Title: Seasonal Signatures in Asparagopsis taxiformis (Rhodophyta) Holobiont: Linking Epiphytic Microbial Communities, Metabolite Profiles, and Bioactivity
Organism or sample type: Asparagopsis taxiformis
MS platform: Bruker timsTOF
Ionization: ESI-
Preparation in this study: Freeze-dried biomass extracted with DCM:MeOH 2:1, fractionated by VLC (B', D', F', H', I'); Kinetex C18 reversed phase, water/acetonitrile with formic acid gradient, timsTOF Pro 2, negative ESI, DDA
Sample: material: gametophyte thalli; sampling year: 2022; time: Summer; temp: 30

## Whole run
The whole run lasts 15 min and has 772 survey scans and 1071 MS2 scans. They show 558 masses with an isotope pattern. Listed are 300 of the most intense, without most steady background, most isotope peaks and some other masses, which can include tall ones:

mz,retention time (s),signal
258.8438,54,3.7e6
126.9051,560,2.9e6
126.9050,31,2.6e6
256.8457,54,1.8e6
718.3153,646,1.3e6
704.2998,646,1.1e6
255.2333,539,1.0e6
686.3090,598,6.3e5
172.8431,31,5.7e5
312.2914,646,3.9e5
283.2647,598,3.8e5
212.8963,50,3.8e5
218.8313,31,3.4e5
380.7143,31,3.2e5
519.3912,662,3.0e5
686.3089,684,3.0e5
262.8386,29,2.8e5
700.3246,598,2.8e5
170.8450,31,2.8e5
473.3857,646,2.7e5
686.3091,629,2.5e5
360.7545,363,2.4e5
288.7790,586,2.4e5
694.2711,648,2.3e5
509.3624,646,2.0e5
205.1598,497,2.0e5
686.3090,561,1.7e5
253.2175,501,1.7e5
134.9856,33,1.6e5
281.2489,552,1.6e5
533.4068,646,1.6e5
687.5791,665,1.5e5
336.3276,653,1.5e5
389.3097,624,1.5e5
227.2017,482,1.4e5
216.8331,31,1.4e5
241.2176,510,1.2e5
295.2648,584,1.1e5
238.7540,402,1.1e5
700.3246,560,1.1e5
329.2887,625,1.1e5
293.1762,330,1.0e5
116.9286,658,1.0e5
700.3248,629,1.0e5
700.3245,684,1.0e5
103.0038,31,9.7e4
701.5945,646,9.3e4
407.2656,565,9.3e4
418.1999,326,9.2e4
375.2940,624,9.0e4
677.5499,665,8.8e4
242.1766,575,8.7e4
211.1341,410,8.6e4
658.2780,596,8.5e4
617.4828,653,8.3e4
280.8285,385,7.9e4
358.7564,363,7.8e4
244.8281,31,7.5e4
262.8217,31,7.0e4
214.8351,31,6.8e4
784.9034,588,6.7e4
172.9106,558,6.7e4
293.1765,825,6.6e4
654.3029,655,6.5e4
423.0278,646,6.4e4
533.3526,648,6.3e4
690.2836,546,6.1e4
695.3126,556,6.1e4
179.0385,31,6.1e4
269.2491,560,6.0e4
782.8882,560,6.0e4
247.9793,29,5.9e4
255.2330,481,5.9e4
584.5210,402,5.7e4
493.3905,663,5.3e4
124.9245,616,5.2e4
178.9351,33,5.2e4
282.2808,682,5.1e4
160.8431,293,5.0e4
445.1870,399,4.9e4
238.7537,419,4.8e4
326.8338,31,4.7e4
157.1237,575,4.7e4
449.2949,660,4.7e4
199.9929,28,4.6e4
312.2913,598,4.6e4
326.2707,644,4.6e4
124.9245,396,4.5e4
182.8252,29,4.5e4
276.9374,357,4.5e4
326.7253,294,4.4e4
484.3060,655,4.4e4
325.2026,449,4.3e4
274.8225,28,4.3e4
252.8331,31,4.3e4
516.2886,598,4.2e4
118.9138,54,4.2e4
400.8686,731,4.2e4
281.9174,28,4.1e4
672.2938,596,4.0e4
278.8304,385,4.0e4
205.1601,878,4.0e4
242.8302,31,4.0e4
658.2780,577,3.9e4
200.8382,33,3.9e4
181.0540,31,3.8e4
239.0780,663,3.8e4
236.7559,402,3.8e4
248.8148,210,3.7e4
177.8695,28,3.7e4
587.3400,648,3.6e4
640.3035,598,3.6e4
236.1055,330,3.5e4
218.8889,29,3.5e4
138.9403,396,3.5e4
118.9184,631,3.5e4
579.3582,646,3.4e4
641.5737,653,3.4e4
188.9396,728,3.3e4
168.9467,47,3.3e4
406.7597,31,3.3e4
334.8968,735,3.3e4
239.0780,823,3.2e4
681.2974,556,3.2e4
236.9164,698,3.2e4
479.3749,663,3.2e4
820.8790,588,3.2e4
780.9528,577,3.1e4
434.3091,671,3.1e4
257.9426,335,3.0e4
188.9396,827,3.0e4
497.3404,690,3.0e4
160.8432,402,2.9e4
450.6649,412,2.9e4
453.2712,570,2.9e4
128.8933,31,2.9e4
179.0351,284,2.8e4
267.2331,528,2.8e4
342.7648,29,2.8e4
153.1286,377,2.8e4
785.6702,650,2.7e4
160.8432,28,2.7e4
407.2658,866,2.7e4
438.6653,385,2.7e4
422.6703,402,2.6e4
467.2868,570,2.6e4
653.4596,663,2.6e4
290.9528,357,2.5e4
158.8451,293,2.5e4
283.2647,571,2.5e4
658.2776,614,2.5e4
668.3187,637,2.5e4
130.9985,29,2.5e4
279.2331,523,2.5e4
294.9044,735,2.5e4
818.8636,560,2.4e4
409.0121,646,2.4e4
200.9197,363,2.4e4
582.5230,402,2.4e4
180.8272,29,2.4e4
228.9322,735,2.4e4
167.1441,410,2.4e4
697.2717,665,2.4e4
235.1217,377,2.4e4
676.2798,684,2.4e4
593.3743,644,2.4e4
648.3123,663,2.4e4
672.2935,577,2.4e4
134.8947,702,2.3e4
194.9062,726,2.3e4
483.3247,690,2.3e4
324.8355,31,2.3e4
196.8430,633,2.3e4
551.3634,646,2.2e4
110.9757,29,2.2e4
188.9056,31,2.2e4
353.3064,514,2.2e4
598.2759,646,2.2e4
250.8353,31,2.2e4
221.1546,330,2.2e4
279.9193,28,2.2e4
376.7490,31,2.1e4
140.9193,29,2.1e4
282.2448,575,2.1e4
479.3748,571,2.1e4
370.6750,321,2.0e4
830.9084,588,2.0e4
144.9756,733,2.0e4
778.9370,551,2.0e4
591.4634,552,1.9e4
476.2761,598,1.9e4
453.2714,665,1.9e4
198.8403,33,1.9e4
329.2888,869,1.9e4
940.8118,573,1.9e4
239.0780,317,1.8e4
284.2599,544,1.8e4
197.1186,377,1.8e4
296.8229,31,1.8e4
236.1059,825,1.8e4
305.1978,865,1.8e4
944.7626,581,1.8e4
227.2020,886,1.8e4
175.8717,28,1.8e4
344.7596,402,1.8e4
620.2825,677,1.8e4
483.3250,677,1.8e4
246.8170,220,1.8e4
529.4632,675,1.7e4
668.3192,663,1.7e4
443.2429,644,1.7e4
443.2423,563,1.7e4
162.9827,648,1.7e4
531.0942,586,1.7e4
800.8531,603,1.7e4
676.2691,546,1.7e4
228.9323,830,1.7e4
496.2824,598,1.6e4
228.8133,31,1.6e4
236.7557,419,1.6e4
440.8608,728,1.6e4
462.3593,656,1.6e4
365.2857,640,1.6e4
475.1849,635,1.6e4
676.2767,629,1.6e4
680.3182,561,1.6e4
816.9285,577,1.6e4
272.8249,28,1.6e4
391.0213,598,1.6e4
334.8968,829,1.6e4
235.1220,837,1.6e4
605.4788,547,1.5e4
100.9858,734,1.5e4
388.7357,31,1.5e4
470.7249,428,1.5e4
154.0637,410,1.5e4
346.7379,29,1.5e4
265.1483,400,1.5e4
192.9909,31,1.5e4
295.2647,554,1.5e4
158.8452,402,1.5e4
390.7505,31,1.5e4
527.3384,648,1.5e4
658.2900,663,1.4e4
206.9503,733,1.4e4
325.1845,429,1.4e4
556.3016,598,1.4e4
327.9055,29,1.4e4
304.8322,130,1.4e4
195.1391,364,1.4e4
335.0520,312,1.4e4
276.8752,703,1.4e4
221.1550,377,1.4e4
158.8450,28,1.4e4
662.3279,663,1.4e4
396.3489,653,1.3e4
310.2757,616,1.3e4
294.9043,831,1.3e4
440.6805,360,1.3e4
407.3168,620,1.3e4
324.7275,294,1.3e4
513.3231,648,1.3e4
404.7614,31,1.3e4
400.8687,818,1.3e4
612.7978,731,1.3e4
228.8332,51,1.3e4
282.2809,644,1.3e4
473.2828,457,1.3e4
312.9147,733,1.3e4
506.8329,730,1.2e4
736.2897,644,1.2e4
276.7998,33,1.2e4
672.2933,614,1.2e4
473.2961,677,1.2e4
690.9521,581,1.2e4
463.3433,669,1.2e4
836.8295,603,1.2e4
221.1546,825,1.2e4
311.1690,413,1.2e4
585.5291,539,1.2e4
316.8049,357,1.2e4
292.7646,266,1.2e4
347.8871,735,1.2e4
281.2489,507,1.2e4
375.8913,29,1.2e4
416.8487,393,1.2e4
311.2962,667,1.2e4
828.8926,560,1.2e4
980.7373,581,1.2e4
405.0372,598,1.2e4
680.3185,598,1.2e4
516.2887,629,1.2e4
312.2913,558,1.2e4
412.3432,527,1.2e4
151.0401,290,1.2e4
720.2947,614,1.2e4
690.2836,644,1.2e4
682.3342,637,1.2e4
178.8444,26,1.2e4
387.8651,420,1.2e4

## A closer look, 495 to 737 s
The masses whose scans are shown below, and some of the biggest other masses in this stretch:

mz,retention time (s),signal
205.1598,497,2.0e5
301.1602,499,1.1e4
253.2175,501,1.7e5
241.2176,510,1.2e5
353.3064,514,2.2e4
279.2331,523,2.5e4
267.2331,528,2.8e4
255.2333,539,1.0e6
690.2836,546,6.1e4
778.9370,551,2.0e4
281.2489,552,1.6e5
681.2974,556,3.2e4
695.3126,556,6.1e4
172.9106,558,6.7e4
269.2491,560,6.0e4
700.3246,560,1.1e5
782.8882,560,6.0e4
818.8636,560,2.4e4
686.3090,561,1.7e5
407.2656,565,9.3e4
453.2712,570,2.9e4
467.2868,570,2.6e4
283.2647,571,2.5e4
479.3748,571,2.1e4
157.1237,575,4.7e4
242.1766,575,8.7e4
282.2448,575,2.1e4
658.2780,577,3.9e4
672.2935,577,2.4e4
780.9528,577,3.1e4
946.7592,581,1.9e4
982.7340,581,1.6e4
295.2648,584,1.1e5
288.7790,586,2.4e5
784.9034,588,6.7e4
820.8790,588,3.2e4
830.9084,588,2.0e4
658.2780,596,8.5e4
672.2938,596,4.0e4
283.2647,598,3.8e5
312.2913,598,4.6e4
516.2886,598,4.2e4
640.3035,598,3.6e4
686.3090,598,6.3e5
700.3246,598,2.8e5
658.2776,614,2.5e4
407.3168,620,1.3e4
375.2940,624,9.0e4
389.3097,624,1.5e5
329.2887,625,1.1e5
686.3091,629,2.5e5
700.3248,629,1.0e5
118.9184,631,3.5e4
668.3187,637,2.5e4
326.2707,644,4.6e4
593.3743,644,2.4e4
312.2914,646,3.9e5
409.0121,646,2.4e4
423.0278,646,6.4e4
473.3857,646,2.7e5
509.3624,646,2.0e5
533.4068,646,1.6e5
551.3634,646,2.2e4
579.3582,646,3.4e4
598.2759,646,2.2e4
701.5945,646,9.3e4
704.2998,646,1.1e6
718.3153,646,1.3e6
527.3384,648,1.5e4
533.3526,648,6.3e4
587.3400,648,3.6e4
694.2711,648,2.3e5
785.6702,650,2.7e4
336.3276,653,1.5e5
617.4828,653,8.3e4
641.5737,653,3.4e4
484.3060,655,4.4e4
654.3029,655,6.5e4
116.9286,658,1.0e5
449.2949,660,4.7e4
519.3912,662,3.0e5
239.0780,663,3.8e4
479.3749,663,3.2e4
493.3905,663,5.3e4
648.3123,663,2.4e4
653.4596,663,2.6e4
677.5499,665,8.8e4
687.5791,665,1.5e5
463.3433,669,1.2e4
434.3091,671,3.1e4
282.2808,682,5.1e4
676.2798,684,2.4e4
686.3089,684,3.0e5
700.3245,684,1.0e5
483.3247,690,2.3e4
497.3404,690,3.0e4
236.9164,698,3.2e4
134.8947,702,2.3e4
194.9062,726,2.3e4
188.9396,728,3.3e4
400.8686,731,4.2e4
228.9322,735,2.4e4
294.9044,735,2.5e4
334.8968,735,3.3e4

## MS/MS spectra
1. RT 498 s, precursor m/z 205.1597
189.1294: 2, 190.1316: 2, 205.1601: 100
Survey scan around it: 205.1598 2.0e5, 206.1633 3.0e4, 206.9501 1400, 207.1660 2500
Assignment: Tentatively 2,4-di-tert-Butylphenol, CC(C)(C)c1ccc(O)c(C(C)(C)C)c1 (C14H22O, [M-H]-). Class: Benzene and substituted derivatives.
Peaks:
- 205.1601 precursor
- 189.1294 C13H17O- loss of CH4
Structure candidates for C14H22O [M-H]-, most likely first:
- 2,4-di-tert-Butylphenol, CC(C)(C)c1ccc(O)c(C(C)(C)C)c1 (54%)
- 2,6-Di-tert-butylphenol, CC(C)(C)c1cccc(C(C)(C)C)c1O (9%)
- 2,5-Di-tert-butylphenol, CC(C)(C)c1ccc(C(C)(C)C)c(O)c1 (6%)
- not listed (31%)

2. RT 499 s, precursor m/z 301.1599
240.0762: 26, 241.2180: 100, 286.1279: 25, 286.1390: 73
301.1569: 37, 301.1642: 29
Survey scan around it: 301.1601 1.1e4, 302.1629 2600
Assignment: Best ion formula, uncertain: C22H21O-. A better scan would help confirm this. Much of the strong signal is not assigned to this ion.

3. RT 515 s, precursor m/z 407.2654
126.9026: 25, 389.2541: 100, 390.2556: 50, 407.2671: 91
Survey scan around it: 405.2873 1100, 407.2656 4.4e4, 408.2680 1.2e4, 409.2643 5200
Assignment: Best ion formula, uncertain: C20H39O8-. A better scan would help confirm this.
Peaks:
- 407.2671 precursor
- 389.2541 C20H37O7- loss of H2O

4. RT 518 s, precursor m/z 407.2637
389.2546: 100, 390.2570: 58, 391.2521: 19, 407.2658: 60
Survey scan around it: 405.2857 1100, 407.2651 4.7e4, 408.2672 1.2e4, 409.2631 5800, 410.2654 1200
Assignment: Best ion formula, uncertain: C20H39O8-. A better scan would help confirm this.
Peaks:
- 407.2658 precursor
- 389.2546 C20H37O7- loss of H2O

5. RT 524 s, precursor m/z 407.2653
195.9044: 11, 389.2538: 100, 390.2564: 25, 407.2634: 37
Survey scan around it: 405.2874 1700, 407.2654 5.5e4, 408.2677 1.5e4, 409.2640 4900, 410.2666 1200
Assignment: Best ion formula, uncertain: C20H39O8-. A better scan would help confirm this.
Peaks:
- 407.2634 precursor
- 389.2538 C20H37O7- loss of H2O

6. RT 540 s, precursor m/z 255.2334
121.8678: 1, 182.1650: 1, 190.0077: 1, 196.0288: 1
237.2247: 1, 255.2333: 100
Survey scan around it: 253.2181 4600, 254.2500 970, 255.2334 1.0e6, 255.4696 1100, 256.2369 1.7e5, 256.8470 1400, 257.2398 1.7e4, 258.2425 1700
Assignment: Composition C16H31O2-; not identified further.

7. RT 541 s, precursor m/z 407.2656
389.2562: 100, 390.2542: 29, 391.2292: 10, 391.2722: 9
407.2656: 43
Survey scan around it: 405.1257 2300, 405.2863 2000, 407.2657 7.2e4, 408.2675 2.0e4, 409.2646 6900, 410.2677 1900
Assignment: Composition C20H39O8-; not identified further. A better scan would help confirm this.
Peaks:
- 407.2656 precursor
- 389.2562 C20H37O7- loss of H2O

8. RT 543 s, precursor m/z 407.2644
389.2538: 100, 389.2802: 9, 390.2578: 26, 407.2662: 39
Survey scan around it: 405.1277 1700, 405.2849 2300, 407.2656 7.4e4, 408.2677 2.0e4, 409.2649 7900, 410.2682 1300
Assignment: Composition C20H39O8-; not identified further. A better scan would help confirm this.
Peaks:
- 407.2662 precursor
- 389.2538 C20H37O7- loss of H2O

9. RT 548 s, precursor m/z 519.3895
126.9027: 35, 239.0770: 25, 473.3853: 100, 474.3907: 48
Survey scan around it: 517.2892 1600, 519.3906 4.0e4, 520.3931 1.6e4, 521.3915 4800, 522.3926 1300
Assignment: Best ion formula, uncertain: C28H55O8-.
Peaks:
- 473.3853 C27H53O6- loss of CH2O2
- 239.0770 C8H15O8-

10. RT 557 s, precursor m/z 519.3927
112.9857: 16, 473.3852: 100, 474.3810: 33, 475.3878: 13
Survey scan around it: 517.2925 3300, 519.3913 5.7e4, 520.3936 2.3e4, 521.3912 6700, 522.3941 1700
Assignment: Composition C28H55O8-; not identified further. A better scan would help confirm this.
Peaks:
- 473.3852 C27H53O6- loss of CH2O2

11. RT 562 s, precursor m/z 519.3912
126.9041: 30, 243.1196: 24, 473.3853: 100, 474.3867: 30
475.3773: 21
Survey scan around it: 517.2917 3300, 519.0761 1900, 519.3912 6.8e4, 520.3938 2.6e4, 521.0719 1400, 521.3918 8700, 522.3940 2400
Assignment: Best ion formula, uncertain: C28H55O8-. A better scan would help confirm this.

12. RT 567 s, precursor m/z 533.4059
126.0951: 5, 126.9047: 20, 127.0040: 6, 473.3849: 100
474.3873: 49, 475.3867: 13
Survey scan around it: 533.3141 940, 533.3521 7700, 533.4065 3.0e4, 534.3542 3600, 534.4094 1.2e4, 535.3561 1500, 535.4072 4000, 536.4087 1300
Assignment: Losses from the precursor: C2H4O2 to 473.3849.

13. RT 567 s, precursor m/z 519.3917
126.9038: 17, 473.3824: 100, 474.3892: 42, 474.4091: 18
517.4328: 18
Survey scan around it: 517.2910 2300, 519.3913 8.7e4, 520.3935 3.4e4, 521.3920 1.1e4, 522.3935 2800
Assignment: Composition C28H55O8-; not identified further. A better scan would help confirm this.

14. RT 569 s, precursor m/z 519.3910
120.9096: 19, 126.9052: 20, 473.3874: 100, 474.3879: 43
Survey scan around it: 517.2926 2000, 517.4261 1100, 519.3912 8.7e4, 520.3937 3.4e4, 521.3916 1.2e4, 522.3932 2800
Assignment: Composition C28H55O8-; not identified further. A better scan would help confirm this.

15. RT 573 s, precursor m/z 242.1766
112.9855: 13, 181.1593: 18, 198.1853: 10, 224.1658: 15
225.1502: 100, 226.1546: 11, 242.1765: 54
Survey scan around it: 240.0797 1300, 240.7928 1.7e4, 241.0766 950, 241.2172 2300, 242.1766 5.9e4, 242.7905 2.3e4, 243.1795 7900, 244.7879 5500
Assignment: C13H24NO3-; most likely C13H25NO3 as [M-H]-. No structure assigned. Class: Fatty Acyls.
Peaks:
- 242.1765 precursor
- 225.1502 C13H21O3- loss of NH3
- 224.1658 C13H22NO2- loss of H2O
- 181.1593 C12H21O- loss of CH3NO2
Structure candidates for C13H25NO3 [M-H]-, most likely first:
- 13-amino-13-oxotridecanoic acid, NC(=O)CCCCCCCCCCCC(=O)O (in silico) (18%)
- not listed (82%)

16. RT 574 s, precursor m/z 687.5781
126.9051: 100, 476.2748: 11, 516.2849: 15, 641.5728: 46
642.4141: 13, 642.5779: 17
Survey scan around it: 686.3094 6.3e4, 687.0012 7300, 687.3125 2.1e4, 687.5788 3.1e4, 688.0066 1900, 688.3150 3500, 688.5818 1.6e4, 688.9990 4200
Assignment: Best ion formula, uncertain: C40H79O8-. A better scan would help confirm this. Much of the strong signal is not assigned to this ion. The spectrum may be mixed.

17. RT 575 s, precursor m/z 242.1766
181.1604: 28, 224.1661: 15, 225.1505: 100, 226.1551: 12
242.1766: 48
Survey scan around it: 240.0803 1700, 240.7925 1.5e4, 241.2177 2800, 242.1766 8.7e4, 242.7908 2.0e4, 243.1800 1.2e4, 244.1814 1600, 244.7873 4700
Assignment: C13H24NO3-; most likely C13H25NO3 as [M-H]-. No structure assigned.
Peaks:
- 242.1766 precursor
- 225.1505 C13H21O3- loss of NH3
- 224.1661 C13H22NO2- loss of H2O
- 181.1604 C12H21O- loss of CH3NO2
Structure candidates for C13H25NO3 [M-H]-, most likely first:
- 13-amino-13-oxotridecanoic acid, NC(=O)CCCCCCCCCCCC(=O)O (in silico) (17%)
- not listed (83%)

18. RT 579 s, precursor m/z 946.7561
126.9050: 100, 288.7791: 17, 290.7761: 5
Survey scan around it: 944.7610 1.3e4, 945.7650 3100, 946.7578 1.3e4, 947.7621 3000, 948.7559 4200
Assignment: Best ion formula, uncertain: C53H104NO12-. Much of the strong signal is not assigned to this ion.

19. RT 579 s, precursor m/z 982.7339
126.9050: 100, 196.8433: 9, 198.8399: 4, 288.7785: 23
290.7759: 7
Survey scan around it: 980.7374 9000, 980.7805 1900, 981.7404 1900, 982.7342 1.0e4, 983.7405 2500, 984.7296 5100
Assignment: Best ion formula, uncertain: C53H105ClNO12-. This ion alone may not settle the call. Much of the strong signal is not assigned to this ion.

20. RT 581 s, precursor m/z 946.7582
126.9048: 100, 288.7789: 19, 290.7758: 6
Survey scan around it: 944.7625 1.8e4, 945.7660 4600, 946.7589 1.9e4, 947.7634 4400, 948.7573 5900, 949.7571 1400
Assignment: Best ion formula, uncertain: C53H104NO12-. Much of the strong signal is not assigned to this ion.

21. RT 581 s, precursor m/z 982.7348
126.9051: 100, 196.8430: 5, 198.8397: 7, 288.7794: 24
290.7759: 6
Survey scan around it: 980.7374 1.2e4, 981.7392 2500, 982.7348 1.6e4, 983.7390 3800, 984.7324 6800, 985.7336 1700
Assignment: Best ion formula, uncertain: C53H105ClNO12-. This ion alone may not settle the call. Much of the strong signal is not assigned to this ion.

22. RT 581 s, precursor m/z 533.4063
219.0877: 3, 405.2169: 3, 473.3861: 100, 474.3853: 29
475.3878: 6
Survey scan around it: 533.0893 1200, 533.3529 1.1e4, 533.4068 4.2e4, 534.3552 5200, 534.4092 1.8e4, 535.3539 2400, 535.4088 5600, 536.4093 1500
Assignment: Losses from the precursor: C2H4O2 to 473.3861. Formula candidates: C29H57O8-, score 0.66.

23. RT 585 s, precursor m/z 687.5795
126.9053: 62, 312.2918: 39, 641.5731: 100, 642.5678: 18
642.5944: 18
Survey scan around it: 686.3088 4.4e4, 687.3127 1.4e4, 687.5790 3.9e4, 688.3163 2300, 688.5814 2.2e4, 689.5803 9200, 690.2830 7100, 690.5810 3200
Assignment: Best ion formula, uncertain: C40H79O8-. A better scan would help confirm this. Much of the strong signal is not assigned to this ion.

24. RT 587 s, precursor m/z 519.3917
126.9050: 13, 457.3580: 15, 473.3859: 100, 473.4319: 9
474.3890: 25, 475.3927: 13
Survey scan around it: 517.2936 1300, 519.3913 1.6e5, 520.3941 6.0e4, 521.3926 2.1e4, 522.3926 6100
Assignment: Composition C28H55O8-; not identified further. A better scan would help confirm this.
Peaks:
- 473.3859 C27H53O6- loss of CH2O2

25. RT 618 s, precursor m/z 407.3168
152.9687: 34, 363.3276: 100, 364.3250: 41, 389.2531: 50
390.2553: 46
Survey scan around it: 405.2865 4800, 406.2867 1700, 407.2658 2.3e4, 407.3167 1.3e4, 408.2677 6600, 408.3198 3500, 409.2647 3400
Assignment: Composition C25H43O4-; not identified further. A better scan would help confirm this. Much of the strong signal is not assigned to this ion. The spectrum may be mixed.

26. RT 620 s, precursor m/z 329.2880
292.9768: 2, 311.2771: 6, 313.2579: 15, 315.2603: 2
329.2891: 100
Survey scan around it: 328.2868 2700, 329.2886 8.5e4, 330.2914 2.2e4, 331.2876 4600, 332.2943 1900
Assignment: Best ion formula, uncertain: C20H41OS-. A better scan would help confirm this.
Peaks:
- 329.2891 precursor
- 313.2579 C19H37OS- loss of CH4
- 311.2771 C20H39S- loss of H2O

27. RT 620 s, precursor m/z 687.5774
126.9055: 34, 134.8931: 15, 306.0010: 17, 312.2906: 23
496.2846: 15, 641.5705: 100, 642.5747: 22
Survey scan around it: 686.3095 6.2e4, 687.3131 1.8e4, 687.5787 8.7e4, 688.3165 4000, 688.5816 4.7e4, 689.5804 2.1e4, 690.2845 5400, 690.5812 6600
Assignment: Best ion formula, uncertain: C40H79O8-. A better scan would help confirm this.

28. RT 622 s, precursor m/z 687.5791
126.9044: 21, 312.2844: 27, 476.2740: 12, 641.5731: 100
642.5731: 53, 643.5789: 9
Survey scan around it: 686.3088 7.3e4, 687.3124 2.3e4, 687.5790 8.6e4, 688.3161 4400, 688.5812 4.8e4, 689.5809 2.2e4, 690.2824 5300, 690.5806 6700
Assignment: Best ion formula, uncertain: C40H79O8-. A better scan would help confirm this.

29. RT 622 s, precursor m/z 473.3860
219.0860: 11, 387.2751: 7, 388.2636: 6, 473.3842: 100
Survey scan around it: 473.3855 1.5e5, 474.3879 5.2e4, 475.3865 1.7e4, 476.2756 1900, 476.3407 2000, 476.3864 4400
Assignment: Best ion formula, uncertain: C27H53O6-. A better scan would help confirm this.

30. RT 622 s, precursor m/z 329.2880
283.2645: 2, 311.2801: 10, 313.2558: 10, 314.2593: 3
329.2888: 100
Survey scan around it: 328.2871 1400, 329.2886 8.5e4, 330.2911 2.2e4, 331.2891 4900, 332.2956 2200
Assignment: Best ion formula, uncertain: C20H41OS-. A better scan would help confirm this.

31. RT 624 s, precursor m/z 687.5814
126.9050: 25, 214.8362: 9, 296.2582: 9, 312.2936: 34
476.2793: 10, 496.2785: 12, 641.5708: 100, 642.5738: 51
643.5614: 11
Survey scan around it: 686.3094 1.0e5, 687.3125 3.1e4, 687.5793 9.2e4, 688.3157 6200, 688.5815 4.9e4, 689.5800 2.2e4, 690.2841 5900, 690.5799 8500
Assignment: Best ion formula, uncertain: C40H79O8-. A better scan would help confirm this. Much of the strong signal is not assigned to this ion.

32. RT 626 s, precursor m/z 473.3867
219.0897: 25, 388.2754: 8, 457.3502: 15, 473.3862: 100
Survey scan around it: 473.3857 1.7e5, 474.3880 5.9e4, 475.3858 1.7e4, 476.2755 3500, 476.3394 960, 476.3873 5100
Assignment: Best ion formula, uncertain: C27H53O6-. A better scan would help confirm this.

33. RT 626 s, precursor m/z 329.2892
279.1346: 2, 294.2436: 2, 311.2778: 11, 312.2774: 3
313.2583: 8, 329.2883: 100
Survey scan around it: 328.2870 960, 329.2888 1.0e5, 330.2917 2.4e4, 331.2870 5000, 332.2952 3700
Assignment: Best ion formula, uncertain: C20H41OS-. A better scan would help confirm this.
Peaks:
- 329.2883 precursor
- 313.2583 C19H37OS- loss of CH4
- 311.2778 C20H39S- loss of H2O

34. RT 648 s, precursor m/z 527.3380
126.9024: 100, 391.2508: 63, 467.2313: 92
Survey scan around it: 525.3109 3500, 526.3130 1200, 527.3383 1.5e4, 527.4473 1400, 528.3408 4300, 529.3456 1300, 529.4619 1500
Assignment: Best ion formula, uncertain: C32H47O6-. This ion alone may not settle the call. Much of the strong signal is not assigned to this ion.

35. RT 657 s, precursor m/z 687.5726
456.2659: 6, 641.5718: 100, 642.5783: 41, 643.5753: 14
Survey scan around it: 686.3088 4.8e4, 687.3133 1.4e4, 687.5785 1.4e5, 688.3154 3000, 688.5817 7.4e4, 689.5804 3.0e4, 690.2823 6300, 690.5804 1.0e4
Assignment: Reads as inorganic or metal-containing ion.

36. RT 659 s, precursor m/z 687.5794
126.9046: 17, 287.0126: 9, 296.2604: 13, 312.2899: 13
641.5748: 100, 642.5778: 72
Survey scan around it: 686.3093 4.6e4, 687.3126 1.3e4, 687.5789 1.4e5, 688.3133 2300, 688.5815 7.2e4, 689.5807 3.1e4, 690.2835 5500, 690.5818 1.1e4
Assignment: Best ion formula, uncertain: C40H79O8-. A better scan would help confirm this.

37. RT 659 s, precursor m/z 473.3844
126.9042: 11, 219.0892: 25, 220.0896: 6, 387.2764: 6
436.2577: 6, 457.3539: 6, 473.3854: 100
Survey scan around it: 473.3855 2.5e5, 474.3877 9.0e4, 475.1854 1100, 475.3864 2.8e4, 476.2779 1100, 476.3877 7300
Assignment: Best ion formula, uncertain: C27H53O6-. This ion alone may not settle the call.

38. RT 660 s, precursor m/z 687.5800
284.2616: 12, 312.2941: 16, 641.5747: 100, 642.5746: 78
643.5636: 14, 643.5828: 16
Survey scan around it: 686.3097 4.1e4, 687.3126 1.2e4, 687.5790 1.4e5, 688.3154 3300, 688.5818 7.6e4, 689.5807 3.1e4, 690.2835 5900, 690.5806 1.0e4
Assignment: Reads as inorganic or metal-containing ion.

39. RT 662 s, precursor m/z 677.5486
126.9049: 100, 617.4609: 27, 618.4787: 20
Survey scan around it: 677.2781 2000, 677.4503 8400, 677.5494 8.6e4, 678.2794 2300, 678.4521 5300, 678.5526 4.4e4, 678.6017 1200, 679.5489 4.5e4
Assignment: Reads as inorganic or metal-containing ion. A better scan would help confirm this.

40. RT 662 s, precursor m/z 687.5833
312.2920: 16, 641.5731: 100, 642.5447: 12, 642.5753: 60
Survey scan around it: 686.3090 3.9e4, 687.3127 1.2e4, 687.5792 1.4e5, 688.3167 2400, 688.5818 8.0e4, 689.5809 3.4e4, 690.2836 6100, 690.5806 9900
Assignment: Reads as inorganic or metal-containing ion.

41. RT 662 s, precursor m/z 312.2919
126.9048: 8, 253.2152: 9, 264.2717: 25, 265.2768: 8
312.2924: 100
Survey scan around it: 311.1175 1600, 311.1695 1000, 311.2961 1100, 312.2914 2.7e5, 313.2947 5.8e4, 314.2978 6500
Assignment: Best ion formula, uncertain: C19H38NO2-. A better scan would help confirm this.

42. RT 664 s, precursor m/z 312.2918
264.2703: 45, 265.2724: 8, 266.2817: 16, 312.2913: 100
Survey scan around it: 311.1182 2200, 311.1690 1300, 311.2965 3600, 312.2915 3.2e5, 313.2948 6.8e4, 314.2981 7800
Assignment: Best ion formula, uncertain: C19H38NO2-.
Peaks:
- 312.2913 precursor
- 264.2703 C18H34N- loss of CH4O2

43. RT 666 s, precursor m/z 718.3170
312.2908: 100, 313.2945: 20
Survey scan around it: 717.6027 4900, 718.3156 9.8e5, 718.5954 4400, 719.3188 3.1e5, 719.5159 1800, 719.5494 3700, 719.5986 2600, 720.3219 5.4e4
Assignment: Formula candidates: C39H48N3O8S-, score 0.16.

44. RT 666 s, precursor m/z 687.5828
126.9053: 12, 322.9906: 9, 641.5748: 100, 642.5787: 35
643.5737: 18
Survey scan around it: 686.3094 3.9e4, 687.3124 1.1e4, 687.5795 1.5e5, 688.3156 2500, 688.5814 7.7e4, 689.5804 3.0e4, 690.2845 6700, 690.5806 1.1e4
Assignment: Reads as inorganic or metal-containing ion. A better scan would help confirm this.

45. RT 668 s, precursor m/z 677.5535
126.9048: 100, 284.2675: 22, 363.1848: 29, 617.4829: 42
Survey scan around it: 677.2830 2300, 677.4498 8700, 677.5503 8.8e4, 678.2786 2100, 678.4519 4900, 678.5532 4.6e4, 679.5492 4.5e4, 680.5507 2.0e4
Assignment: Reads as inorganic or metal-containing ion. A better scan would help confirm this.

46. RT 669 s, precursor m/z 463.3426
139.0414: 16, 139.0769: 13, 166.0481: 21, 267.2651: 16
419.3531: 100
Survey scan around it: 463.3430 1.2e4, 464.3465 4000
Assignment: Best ion formula, uncertain: C28H47O5-.
Peaks:
- 419.3531 C27H47O3- loss of CO2
- 139.0769 C8H11O2-

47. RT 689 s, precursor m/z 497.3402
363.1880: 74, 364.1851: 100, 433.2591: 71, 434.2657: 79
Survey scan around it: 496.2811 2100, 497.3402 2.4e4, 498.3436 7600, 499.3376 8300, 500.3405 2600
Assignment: Best ion formula, uncertain: C29H50ClO4-. This ion alone may not settle the call. Much of the strong signal is not assigned to this ion.

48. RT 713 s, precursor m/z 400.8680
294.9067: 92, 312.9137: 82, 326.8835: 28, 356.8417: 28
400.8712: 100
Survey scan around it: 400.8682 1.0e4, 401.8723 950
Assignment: Reads as inorganic or metal-containing ion. A better scan would help confirm this.

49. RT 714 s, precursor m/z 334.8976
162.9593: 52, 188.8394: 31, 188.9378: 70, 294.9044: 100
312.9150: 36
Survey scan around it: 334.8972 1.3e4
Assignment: Reads as inorganic or metal-containing ion.

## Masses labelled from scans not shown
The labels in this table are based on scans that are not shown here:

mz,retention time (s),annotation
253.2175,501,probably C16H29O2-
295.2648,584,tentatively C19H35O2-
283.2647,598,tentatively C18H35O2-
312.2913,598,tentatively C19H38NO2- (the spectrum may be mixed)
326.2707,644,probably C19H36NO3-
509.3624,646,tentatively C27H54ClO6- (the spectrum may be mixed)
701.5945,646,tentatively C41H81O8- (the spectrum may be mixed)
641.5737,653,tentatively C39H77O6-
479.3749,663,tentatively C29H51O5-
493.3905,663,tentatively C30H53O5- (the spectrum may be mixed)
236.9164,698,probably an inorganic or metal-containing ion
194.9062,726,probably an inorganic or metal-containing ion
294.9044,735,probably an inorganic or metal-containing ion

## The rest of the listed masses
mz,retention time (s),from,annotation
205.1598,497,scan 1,"tentatively 2,4-di-tert-Butylphenol, C14H22O [M-H]-, usually a lab contaminant"
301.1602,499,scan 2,tentatively C22H21O- (the spectrum may be mixed)
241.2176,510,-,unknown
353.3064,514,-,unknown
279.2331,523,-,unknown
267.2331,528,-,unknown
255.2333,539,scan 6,probably C16H31O2-
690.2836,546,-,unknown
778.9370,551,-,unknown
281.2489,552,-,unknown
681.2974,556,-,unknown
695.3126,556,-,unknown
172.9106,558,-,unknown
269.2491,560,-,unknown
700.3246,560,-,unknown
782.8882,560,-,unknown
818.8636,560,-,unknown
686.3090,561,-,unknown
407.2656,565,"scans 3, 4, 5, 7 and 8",tentatively C20H39O8-
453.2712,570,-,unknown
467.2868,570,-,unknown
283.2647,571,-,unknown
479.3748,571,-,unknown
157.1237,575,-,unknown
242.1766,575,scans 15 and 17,probably C13H25NO3 [M-H]-
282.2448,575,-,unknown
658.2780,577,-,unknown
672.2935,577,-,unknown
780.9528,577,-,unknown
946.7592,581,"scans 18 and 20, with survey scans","probably an isotope peak of 944.7626, and not the ion that its scan alone suggests"
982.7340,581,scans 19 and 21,tentatively C53H105ClNO12- (the spectrum may be mixed)
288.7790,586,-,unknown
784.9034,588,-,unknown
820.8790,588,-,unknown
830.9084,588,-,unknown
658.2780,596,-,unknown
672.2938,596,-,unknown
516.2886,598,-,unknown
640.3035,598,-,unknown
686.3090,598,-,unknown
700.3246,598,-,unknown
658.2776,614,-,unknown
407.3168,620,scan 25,probably C25H43O4- (the spectrum may be mixed)
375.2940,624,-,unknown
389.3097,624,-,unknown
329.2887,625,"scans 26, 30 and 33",tentatively C20H41OS-
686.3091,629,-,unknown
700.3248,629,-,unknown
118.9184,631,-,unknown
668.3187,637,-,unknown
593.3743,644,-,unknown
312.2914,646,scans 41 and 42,tentatively C19H38NO2-
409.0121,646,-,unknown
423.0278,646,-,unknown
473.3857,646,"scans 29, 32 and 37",tentatively C27H53O6-
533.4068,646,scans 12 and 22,unknown
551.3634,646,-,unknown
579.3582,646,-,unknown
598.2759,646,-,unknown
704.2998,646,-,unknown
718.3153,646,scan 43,unknown
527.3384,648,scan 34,tentatively C32H47O6- (the spectrum may be mixed)
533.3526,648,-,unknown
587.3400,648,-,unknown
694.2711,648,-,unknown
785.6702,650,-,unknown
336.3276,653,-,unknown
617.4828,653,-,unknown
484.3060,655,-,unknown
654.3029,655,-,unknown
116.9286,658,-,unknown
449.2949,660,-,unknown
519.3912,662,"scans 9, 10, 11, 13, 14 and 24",tentatively C28H55O8-
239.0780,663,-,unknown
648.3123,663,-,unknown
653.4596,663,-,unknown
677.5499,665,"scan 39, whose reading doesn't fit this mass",unknown
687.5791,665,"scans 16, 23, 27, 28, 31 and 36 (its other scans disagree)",tentatively C40H79O8- (the spectrum may be mixed)
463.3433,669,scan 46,tentatively C28H47O5-
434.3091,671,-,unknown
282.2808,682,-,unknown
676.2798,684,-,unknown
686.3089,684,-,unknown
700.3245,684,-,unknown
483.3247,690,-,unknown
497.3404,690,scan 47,tentatively C29H50ClO4- (the spectrum may be mixed)
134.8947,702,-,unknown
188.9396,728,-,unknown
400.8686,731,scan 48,probably an inorganic or metal-containing ion
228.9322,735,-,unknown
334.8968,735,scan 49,probably an inorganic or metal-containing ion